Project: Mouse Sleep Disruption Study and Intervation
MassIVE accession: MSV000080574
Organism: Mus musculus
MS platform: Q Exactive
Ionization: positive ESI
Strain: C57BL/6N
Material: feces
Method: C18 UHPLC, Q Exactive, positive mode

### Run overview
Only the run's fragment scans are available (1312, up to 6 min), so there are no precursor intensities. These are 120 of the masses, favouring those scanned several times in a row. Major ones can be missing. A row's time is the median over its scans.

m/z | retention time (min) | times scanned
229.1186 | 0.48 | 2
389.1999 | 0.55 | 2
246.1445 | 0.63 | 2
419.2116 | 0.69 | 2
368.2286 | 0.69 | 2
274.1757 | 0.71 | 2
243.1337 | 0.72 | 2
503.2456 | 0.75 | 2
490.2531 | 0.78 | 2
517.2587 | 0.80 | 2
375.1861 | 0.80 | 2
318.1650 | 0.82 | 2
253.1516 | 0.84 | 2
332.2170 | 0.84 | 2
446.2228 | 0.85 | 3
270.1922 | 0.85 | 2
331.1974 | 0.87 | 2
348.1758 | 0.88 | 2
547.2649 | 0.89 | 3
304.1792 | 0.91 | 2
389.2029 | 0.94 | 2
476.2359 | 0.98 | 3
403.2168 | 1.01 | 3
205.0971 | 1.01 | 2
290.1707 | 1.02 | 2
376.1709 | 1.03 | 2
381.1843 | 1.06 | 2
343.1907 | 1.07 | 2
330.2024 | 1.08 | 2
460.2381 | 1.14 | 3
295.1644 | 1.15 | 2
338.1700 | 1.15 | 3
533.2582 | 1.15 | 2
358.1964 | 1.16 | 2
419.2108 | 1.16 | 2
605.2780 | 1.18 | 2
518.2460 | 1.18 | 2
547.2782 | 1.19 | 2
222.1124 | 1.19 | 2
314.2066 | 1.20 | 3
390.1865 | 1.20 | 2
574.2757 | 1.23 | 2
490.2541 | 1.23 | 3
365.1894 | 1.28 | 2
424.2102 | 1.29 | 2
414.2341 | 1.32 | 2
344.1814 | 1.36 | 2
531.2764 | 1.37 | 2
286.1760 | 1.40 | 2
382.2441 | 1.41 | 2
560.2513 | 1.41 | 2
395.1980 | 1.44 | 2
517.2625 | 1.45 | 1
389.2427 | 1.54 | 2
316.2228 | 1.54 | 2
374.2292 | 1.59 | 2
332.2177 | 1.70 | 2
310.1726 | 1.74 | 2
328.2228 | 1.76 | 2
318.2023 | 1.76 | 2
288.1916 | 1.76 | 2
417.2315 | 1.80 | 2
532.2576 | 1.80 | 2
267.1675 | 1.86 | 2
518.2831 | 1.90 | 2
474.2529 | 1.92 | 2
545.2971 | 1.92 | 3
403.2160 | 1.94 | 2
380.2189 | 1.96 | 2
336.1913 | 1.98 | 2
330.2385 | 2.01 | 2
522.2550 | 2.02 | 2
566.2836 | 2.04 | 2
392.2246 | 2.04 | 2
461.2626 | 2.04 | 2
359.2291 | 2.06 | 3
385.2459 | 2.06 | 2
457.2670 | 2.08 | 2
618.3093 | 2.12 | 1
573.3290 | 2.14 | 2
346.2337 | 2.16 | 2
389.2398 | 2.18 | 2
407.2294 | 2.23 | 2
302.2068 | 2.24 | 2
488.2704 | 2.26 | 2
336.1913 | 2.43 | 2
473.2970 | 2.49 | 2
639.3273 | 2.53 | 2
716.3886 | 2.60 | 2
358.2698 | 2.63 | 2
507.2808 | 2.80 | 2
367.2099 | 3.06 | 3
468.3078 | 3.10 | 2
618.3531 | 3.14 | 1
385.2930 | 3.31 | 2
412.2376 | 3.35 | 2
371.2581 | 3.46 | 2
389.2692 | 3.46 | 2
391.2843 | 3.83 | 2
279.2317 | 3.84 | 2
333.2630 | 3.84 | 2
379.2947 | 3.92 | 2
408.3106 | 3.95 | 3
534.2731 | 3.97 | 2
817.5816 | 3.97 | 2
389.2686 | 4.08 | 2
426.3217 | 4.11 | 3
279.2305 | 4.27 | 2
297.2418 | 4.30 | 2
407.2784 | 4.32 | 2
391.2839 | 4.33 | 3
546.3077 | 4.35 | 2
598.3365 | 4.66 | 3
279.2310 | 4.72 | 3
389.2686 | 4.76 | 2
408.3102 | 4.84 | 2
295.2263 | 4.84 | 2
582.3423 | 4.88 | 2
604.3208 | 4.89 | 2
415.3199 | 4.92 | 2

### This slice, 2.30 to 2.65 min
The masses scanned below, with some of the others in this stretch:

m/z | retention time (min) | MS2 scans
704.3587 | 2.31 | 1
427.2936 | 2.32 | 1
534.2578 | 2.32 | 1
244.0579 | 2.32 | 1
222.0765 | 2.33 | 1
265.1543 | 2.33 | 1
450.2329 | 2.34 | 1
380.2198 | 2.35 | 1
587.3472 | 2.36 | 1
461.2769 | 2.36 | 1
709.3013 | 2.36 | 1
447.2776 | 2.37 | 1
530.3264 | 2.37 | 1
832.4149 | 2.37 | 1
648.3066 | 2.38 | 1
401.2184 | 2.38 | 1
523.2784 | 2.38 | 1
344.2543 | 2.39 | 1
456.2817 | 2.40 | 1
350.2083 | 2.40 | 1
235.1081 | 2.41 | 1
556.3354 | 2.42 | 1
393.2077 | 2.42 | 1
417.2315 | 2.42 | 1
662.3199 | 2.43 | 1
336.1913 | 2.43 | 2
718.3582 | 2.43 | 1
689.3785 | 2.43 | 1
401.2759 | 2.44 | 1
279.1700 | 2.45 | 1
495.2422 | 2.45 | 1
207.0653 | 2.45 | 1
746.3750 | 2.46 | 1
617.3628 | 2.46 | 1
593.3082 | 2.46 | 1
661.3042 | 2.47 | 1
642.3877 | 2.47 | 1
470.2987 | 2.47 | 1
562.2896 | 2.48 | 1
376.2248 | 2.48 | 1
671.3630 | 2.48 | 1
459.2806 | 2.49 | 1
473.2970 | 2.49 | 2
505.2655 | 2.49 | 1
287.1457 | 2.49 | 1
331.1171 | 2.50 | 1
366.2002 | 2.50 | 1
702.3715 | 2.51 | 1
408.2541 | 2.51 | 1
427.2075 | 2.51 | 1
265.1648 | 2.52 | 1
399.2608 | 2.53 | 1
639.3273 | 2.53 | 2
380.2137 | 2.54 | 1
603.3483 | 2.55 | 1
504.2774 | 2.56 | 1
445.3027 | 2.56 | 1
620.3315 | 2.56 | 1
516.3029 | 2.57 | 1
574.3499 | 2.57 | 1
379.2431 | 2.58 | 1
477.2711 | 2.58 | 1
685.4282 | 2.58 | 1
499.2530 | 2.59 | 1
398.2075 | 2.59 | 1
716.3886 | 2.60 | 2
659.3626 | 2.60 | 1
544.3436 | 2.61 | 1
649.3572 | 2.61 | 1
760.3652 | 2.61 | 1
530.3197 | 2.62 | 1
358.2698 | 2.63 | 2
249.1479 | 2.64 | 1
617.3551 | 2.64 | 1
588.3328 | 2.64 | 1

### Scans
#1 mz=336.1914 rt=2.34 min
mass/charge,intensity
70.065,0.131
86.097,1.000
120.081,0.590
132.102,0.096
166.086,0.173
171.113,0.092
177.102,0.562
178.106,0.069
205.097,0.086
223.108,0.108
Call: [M+H]+ of C17H25N3O4; a weak lead is Ile-Gly-Phe, CCC(C)C(N)C(=O)NCC(=O)NC(Cc1ccccc1)C(=O)O or something close to it. (p = 0.59).
Peak formulas, by exact mass:
- 70.065 C4H8N+
- 86.097 C5H12N+
- 132.102 C6H14NO2+
- 166.086 C9H12NO2+
- 171.113 C8H15N2O2+
- 177.102 C10H13N2O+
- 205.097 C11H13N2O2+
- 223.108 C11H15N2O3+

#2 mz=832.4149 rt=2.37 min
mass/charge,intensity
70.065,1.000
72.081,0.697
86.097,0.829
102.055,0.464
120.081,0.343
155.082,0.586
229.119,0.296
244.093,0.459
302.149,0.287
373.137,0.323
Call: Small ions: 102.055 C4H8NO2+, 86.097 C5H12N+, 72.081 C4H10N+, 70.065 C4H8N+. Possible markers: 86.097 (leucine or isoleucine immonium), 70.065 (proline immonium).

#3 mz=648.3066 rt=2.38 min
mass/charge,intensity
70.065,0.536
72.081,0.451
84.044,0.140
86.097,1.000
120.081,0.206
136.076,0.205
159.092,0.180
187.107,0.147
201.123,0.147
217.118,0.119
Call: Ion formula probably C26H50NO17+. This ion alone may not settle the call. (p = 0.51).
Peak formulas, by exact mass:
- 70.065 C4H8N+
- 72.081 C4H10N+
- 84.044 C4H6NO+
- 86.097 C5H12N+
- 136.076 C8H10NO+

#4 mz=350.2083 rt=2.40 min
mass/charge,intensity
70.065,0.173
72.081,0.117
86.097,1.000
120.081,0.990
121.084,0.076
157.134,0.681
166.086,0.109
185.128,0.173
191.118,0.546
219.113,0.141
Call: Ion C18H28N3O4+, likely [M+H]+ of C18H27N3O4; structure open. (p = 0.97).
Possible structures for C18H27N3O4 [M+H]+ (probability):
- Ala-Phe-Leu, CC(C)CC(NC(=O)C(Cc1ccccc1)NC(=O)C(C)N)C(=O)O: 0.16
- Ala-Phe-Ile, CCC(C)C(NC(=O)C(Cc1ccccc1)NC(=O)C(C)N)C(=O)O: 0.12
- something else: 0.72
Peak formulas, by exact mass:
- 70.065 C4H8N+
- 72.081 C4H10N+
- 86.097 C5H12N+
- 157.134 C8H17N2O+
- 166.086 C9H12NO2+
- 185.128 C9H17N2O2+
- 191.118 C11H15N2O+
- 219.113 C12H15N2O2+

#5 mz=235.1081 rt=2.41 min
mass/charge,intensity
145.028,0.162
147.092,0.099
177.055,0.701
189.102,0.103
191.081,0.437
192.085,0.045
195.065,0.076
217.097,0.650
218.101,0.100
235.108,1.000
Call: Tentatively 4-(2-hydroxyethyl)-6,7-dimethyl-1H-quinoxaline-2,3-dione, Cc1cc2[nH]c(=O)c(=O)n(CCO)c2cc1C (C12H14N2O3, [M+H]+). (p = 0.60).
Possible structures for C12H14N2O3 [M+H]+ (probability):
- 4-(2-hydroxyethyl)-6,7-dimethyl-1H-quinoxaline-2,3-dione, Cc1cc2[nH]c(=O)c(=O)n(CCO)c2cc1C: 0.60
- 6-methyl-4-morpholin-4-yl-1H-furo[3,4-c]pyridin-3-one, Cc1cc2c(c(N3CCOCC3)n1)C(=O)OC2: 0.06
- something else: 0.34
Peak formulas, by exact mass:
- 145.028 C9H5O2+
- 147.092 C9H11N2+
- 177.055 C10H9O3+
- 189.102 C11H13N2O+
- 191.081 C10H11N2O2+
- 217.097 C12H13N2O2+
- 235.108 C12H15N2O3+ (precursor)

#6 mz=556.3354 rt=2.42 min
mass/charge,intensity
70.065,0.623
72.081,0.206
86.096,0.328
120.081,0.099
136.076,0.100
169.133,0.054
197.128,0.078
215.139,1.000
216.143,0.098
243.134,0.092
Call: Ion C26H46N5O8+, likely [M+H]+ of C26H45N5O8; structure open. (p = 0.71).
Peak formulas, by exact mass:
- 70.065 C4H8N+
- 72.081 C4H10N+
- 86.096 C5H12N+
- 136.076 C8H10NO+
- 169.133 C9H17N2O+
- 197.128 C10H17N2O2+
- 215.139 C10H19N2O3+
- 243.134 C11H19N2O4+

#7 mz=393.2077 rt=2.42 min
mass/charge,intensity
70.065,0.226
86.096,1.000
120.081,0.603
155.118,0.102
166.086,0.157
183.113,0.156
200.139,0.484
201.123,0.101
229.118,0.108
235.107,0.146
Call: Small ions: 86.096 C5H12N+, 70.065 C4H8N+. Possible markers: 86.096 (leucine or isoleucine immonium), 70.065 (proline immonium).

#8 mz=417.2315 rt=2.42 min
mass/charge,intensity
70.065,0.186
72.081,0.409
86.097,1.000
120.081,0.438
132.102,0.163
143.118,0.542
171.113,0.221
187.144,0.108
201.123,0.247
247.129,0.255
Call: Small ions: 86.097 C5H12N+, 72.081 C4H10N+, 70.065 C4H8N+. Possible markers: 86.097 (leucine or isoleucine immonium), 70.065 (proline immonium).

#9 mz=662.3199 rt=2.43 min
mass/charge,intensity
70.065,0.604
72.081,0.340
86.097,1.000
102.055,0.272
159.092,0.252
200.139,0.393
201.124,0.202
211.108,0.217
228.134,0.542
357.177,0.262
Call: Small ions: 159.092 C10H11N2+, 102.055 C4H8NO2+, 86.097 C5H12N+, 72.081 C4H10N+, 70.065 C4H8N+. Possible markers: 159.092 (tryptophan immonium), 86.097 (leucine or isoleucine immonium), 70.065 (proline immonium).

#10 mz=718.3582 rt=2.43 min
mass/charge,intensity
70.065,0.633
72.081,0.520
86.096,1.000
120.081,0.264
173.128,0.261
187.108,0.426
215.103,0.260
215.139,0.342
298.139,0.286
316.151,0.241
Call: Small ions: 86.096 C5H12N+, 72.081 C4H10N+, 70.065 C4H8N+. Possible markers: 86.096 (leucine or isoleucine immonium), 70.065 (proline immonium).

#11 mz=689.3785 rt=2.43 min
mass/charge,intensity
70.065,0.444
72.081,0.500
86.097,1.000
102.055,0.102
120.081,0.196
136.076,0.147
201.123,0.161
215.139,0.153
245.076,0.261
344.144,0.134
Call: Small ions: 102.055 C4H8NO2+, 86.097 C5H12N+, 72.081 C4H10N+, 70.065 C4H8N+. Possible markers: 86.097 (leucine or isoleucine immonium), 70.065 (proline immonium).

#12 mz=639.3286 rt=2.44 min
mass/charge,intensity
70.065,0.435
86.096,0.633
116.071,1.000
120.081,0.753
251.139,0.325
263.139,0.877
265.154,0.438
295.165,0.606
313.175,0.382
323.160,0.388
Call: Small ions: 116.071 C5H10NO2+, 86.096 C5H12N+, 70.065 C4H8N+. Possible markers: 86.096 (leucine or isoleucine immonium), 70.065 (proline immonium).

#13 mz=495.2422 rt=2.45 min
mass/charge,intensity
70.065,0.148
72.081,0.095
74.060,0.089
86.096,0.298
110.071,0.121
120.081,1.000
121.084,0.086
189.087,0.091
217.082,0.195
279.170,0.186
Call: Ion formula probably C23H35N4O8+. (p = 0.56).
Peak formulas, by exact mass:
- 70.065 C4H8N+
- 72.081 C4H10N+
- 74.060 C3H8NO+
- 86.096 C5H12N+
- 110.071 C5H8N3+
- 189.087 C7H13N2O4+
- 217.082 C8H13N2O5+
- 279.170 C15H23N2O3+

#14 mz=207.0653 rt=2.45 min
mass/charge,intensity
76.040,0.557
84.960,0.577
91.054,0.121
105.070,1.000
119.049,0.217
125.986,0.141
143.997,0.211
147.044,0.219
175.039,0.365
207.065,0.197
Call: [M+H-H2O]+ of C11H12O5; probably Sinapic acid, COc1cc(C=CC(=O)O)cc(OC)c1O or a near isomer. (p = 0.74).
Possible structures for C11H12O5 [M+H-H2O]+ (probability):
- Sinapic acid, COc1cc(C=CC(=O)O)cc(OC)c1O: 0.34
- something else: 0.66
Peak formulas, by exact mass:
- 91.054 C7H7+
- 105.070 C8H9+
- 119.049 C8H7O+
- 147.044 C9H7O2+
- 175.039 C10H7O3+
- 207.065 C11H11O4+ (precursor)

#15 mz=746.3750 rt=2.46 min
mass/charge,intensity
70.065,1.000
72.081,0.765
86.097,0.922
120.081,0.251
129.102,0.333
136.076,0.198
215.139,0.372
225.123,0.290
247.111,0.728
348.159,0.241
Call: Ion formula probably C32H56N7O11S+. (p = 0.52).
Peak formulas, by exact mass:
- 70.065 C4H8N+
- 72.081 C4H10N+
- 86.097 C5H12N+
- 129.102 C6H13N2O+
- 136.076 C8H10NO+
- 215.139 C10H19N2O3+
- 225.123 C11H17N2O3+

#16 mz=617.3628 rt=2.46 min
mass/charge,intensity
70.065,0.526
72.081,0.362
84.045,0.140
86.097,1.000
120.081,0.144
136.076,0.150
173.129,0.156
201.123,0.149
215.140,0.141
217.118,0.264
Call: Small ions: 86.097 C5H12N+, 84.045 C4H6NO+, 72.081 C4H10N+, 70.065 C4H8N+. Possible markers: 86.097 (leucine or isoleucine immonium), 70.065 (proline immonium). Tentative formulas, best first: C30H53N2O11+, score 0.10.

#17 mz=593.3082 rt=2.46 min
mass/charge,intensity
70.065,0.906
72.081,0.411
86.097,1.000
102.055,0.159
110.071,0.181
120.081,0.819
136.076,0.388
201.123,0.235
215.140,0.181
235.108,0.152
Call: Small ions: 102.055 C4H8NO2+, 86.097 C5H12N+, 72.081 C4H10N+, 70.065 C4H8N+. Possible markers: 86.097 (leucine or isoleucine immonium), 70.065 (proline immonium).

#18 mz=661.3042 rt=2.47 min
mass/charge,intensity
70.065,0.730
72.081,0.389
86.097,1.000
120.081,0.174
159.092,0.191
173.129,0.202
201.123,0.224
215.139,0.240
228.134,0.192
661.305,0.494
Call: Ion C30H46N4NaO11+, likely [M+Na]+ of C30H46N4O11; structure open. This scan alone may not settle the call. (p = 0.85).
Possible structures for C30H46N4O11 [M+Na]+ (probability):
- CC(C)CC(NC(=O)C(NCC(=O)C(O)C(O)C(O)CO)C(C)O)C(=O)NC(Cc1ccccc1)C(=O)N1CCCC1C(=O)O (in silico): 0.08
- CC(C)CC(NC(=O)C1CCCN1C(=O)C(NCC(=O)C(O)C(O)C(O)CO)C(C)O)C(=O)NC(Cc1ccccc1)C(=O)O (in silico): 0.06
- something else: 0.86
Peak formulas, by exact mass:
- 70.065 C4H8N+
- 72.081 C4H10N+
- 86.097 C5H12N+
- 159.092 C10H11N2+
- 173.129 C8H17N2O2+
- 201.123 C9H17N2O3+
- 228.134 C10H18N3O3+
- 661.305 C30H46N4NaO11+ (precursor)

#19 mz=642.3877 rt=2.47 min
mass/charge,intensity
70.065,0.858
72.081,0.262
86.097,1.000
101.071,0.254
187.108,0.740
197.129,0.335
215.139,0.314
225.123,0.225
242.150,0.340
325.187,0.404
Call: Small ions: 101.071 C4H9N2O+, 86.097 C5H12N+, 72.081 C4H10N+, 70.065 C4H8N+. Possible markers: 86.097 (leucine or isoleucine immonium), 70.065 (proline immonium).

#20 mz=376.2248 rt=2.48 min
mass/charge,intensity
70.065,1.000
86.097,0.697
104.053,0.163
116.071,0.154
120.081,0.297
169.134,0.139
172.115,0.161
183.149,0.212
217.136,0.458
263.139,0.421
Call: Ion C20H30N3O4+, likely [M+H]+ of C20H29N3O4; structure open. (p = 0.76).
Peak formulas, by exact mass:
- 70.065 C4H8N+
- 86.097 C5H12N+
- 116.071 C5H10NO2+
- 169.134 C9H17N2O+
- 183.149 C10H19N2O+
- 263.139 C14H19N2O3+

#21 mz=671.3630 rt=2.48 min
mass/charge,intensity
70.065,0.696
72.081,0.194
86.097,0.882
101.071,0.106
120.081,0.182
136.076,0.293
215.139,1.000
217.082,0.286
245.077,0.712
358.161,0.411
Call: Ion C30H51N6O11+, likely [M+H]+ of C30H50N6O11; structure open. This scan alone may not settle the call. (p = 0.80).
Peak formulas, by exact mass:
- 70.065 C4H8N+
- 72.081 C4H10N+
- 86.097 C5H12N+
- 101.071 C4H9N2O+
- 136.076 C8H10NO+
- 215.139 C10H19N2O3+

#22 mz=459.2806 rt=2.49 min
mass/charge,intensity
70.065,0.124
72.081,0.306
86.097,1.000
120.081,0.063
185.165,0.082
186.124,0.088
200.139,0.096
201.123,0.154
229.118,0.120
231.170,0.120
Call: Ion formula probably C21H39N4O7+. (p = 0.70).
Peak formulas, by exact mass:
- 70.065 C4H8N+
- 72.081 C4H10N+
- 86.097 C5H12N+
- 185.165 C10H21N2O+
- 186.124 C8H16N3O2+
- 200.139 C9H18N3O2+
- 201.123 C9H17N2O3+
- 229.118 C10H17N2O4+
- 231.170 C11H23N2O3+

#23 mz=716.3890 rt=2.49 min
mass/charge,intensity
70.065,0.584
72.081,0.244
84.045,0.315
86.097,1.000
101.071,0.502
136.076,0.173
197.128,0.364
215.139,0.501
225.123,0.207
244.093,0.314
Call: Small ions: 101.071 C4H9N2O+, 86.097 C5H12N+, 84.045 C4H6NO+, 72.081 C4H10N+, 70.065 C4H8N+. Possible markers: 86.097 (leucine or isoleucine immonium), 84.045 (glutamate or glutamine fragment), 70.065 (proline immonium).

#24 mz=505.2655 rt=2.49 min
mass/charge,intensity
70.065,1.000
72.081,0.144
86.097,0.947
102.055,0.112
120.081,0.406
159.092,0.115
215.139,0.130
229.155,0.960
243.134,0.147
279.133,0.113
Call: Ion C25H37N4O7+, likely [M+H]+ of C25H36N4O7; structure open. (p = 0.81).
Peak formulas, by exact mass:
- 70.065 C4H8N+
- 72.081 C4H10N+
- 86.097 C5H12N+
- 102.055 C4H8NO2+
- 159.092 C10H11N2+
- 215.139 C10H19N2O3+
- 229.155 C11H21N2O3+
- 243.134 C11H19N2O4+
- 279.133 C14H19N2O4+

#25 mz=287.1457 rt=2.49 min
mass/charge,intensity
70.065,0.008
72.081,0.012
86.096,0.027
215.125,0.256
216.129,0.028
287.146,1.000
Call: Small ions: 86.096 C5H12N+.

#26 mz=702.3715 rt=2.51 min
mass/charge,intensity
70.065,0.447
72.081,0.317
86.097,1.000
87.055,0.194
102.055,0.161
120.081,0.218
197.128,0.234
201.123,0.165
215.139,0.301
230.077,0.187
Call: Small ions: 102.055 C4H8NO2+, 87.055 C3H7N2O+, 86.097 C5H12N+, 72.081 C4H10N+, 70.065 C4H8N+. Possible markers: 70.065 (proline immonium).

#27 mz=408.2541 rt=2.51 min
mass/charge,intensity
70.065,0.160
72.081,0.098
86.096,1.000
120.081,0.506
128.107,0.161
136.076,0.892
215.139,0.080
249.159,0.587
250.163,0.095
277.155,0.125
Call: Small ions: 86.096 C5H12N+, 72.081 C4H10N+, 70.065 C4H8N+. Possible markers: 86.096 (leucine or isoleucine immonium), 70.065 (proline immonium).

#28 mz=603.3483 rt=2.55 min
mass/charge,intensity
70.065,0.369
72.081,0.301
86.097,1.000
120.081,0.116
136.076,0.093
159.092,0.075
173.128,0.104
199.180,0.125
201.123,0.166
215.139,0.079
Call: Small ions: 159.092 C10H11N2+, 86.097 C5H12N+, 72.081 C4H10N+, 70.065 C4H8N+. Possible markers: 86.097 (leucine or isoleucine immonium), 70.065 (proline immonium). Tentative formulas, best first: C29H51N2O11+, score 0.10.

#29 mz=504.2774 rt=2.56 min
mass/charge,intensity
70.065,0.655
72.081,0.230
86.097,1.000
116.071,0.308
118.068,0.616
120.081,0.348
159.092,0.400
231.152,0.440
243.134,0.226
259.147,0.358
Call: Ion formula probably C25H38N5O6+. (p = 0.69).
Peak formulas, by exact mass:
- 70.065 C4H8N+
- 72.081 C4H10N+
- 86.097 C5H12N+
- 116.071 C5H10NO2+
- 159.092 C10H11N2+
- 243.134 C11H19N2O4+
- 259.147 C20H19+

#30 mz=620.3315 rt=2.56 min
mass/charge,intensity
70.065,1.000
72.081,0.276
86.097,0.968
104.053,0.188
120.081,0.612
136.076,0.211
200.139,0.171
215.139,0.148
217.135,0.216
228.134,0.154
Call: Small ions: 86.097 C5H12N+, 72.081 C4H10N+, 70.065 C4H8N+. Possible markers: 86.097 (leucine or isoleucine immonium), 70.065 (proline immonium).

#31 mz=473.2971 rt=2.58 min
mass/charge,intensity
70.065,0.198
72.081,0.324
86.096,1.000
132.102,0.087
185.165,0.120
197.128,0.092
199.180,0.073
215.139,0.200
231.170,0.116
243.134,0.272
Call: Ion formula probably C22H41N4O7+. (p = 0.76).
Peak formulas, by exact mass:
- 70.065 C4H8N+
- 72.081 C4H10N+
- 86.096 C5H12N+
- 132.102 C6H14NO2+
- 185.165 C10H21N2O+
- 197.128 C10H17N2O2+
- 199.180 C11H23N2O+
- 215.139 C10H19N2O3+
- 231.170 C11H23N2O3+
- 243.134 C11H19N2O4+

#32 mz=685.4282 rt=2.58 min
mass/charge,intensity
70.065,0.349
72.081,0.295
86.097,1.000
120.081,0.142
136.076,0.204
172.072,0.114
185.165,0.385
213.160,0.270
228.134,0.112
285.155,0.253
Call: Small ions: 86.097 C5H12N+, 72.081 C4H10N+, 70.065 C4H8N+. Possible markers: 86.097 (leucine or isoleucine immonium), 70.065 (proline immonium).

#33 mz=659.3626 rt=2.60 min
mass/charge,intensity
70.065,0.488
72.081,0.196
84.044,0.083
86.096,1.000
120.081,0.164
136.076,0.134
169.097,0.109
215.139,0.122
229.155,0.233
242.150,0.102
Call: Ion formula probably C29H51N6O11+. The call may need more than this one scan. (p = 0.72).
Peak formulas, by exact mass:
- 70.065 C4H8N+
- 72.081 C4H10N+
- 84.044 C4H6NO+
- 86.096 C5H12N+
- 136.076 C8H10NO+
- 169.097 C8H13N2O2+
- 215.139 C10H19N2O3+
- 229.155 C11H21N2O3+
- 242.150 C11H20N3O3+

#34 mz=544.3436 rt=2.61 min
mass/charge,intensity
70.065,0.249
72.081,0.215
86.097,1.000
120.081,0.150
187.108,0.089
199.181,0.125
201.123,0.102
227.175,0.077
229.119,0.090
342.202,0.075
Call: Small ions: 86.097 C5H12N+, 72.081 C4H10N+, 70.065 C4H8N+. Possible markers: 86.097 (leucine or isoleucine immonium), 70.065 (proline immonium).

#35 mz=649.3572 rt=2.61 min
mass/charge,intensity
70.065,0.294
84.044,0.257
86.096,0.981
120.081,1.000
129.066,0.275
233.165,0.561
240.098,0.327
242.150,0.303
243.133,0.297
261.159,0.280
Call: Ion formula probably C31H49N6O9+. This scan alone may not settle the call. (p = 0.71).
Peak formulas, by exact mass:
- 70.065 C4H8N+
- 84.044 C4H6NO+
- 86.096 C5H12N+
- 129.066 C5H9N2O2+
- 233.165 C14H21N2O+
- 240.098 C10H14N3O4+
- 242.150 C11H20N3O3+
- 243.133 C11H19N2O4+
- 261.159 C15H21N2O2+

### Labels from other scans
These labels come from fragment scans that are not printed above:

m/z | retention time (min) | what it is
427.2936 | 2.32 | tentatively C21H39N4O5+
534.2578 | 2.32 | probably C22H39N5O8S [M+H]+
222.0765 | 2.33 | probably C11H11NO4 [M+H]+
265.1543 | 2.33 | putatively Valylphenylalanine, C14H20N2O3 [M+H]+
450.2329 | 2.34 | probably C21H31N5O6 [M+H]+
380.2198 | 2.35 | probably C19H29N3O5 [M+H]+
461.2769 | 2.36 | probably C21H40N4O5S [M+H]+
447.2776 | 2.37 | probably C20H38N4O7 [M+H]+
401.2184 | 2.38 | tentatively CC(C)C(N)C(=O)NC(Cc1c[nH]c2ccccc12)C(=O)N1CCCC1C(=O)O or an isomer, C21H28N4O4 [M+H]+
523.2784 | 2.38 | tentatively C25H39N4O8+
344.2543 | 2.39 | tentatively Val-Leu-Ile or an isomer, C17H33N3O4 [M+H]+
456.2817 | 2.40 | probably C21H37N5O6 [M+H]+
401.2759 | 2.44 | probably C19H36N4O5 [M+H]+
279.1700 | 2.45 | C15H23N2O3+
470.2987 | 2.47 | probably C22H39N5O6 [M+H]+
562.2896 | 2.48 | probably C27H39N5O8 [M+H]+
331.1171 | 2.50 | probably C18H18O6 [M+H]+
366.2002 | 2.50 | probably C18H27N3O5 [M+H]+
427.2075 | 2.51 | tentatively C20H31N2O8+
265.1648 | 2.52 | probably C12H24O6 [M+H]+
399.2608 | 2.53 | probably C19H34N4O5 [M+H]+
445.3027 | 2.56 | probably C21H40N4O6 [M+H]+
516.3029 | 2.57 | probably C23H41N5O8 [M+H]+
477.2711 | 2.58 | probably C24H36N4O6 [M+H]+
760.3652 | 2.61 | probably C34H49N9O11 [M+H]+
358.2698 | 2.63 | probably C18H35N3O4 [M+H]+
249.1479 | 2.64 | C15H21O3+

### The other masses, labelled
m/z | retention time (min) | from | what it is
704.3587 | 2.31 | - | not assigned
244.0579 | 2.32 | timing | probably [M+Na]+ of the molecule that gives 222.0765 (C11H11NO4)
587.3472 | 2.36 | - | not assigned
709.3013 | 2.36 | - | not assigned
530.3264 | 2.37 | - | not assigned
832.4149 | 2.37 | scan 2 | not assigned
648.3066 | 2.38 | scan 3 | tentatively C26H50NO17+
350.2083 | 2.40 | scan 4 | probably C18H27N3O4 [M+H]+
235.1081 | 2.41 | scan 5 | tentatively 4-(2-hydroxyethyl)-6,7-dimethyl-1H-quinoxaline-2,3-dione, C12H14N2O3 [M+H]+
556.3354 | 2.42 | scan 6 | probably C26H45N5O8 [M+H]+
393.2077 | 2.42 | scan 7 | not assigned
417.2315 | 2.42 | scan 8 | not assigned
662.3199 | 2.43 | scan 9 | not assigned
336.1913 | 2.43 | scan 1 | tentatively Ile-Gly-Phe or an isomer, C17H25N3O4 [M+H]+
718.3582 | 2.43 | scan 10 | not assigned
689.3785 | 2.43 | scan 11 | not assigned
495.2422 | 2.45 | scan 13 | tentatively C23H35N4O8+
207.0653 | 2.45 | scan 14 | likely Sinapic acid or an isomer, C11H12O5 [M+H-H2O]+
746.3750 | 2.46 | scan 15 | tentatively C32H56N7O11S+
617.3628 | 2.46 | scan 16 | not assigned
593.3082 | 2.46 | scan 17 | not assigned
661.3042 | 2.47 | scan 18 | probably C30H46N4O11 [M+Na]+
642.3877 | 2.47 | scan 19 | not assigned
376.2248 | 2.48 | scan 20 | probably C20H29N3O4 [M+H]+
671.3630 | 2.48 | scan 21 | probably C30H50N6O11 [M+H]+
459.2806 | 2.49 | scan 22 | tentatively C21H39N4O7+
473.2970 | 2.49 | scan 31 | tentatively C22H41N4O7+
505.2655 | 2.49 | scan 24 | probably C25H36N4O7 [M+H]+
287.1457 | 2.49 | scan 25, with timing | probably [M+Na]+ of the molecule that gives 265.1648 (C12H24O6)
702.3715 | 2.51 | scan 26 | not assigned
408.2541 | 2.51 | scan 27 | not assigned
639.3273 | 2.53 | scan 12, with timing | probably [M+H]+ of the molecule that gives 661.3042 (C30H46N4O11)
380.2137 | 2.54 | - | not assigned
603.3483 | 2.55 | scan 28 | not assigned
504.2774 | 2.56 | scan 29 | tentatively C25H38N5O6+
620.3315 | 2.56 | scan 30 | not assigned
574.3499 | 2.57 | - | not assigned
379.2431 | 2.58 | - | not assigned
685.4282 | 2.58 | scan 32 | not assigned
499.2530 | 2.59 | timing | probably [M+Na]+ of the molecule that gives 477.2711 (C24H36N4O6)
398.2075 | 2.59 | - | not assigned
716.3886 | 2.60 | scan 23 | not assigned
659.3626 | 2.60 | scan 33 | tentatively C29H51N6O11+
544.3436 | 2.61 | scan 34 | not assigned
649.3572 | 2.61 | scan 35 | tentatively C31H49N6O9+
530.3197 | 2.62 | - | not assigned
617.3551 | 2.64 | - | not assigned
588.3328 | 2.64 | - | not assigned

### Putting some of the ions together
- At 2.33 min, 2 masses probably come from one molecule, C11H11NO4: 222.0765 [M+H]+ and 244.0579 [M+Na]+.
- At 2.47 min, 2 masses probably come from one molecule, C30H46N4O11: 661.3042 [M+Na]+ and 639.3273 [M+H]+.
- At 2.52 min, 2 masses probably come from one molecule, C12H24O6: 265.1648 [M+H]+ and 287.1457 [M+Na]+.
- At 2.58 min, 2 masses probably come from one molecule, C24H36N4O6: 477.2711 [M+H]+ and 499.2530 [M+Na]+.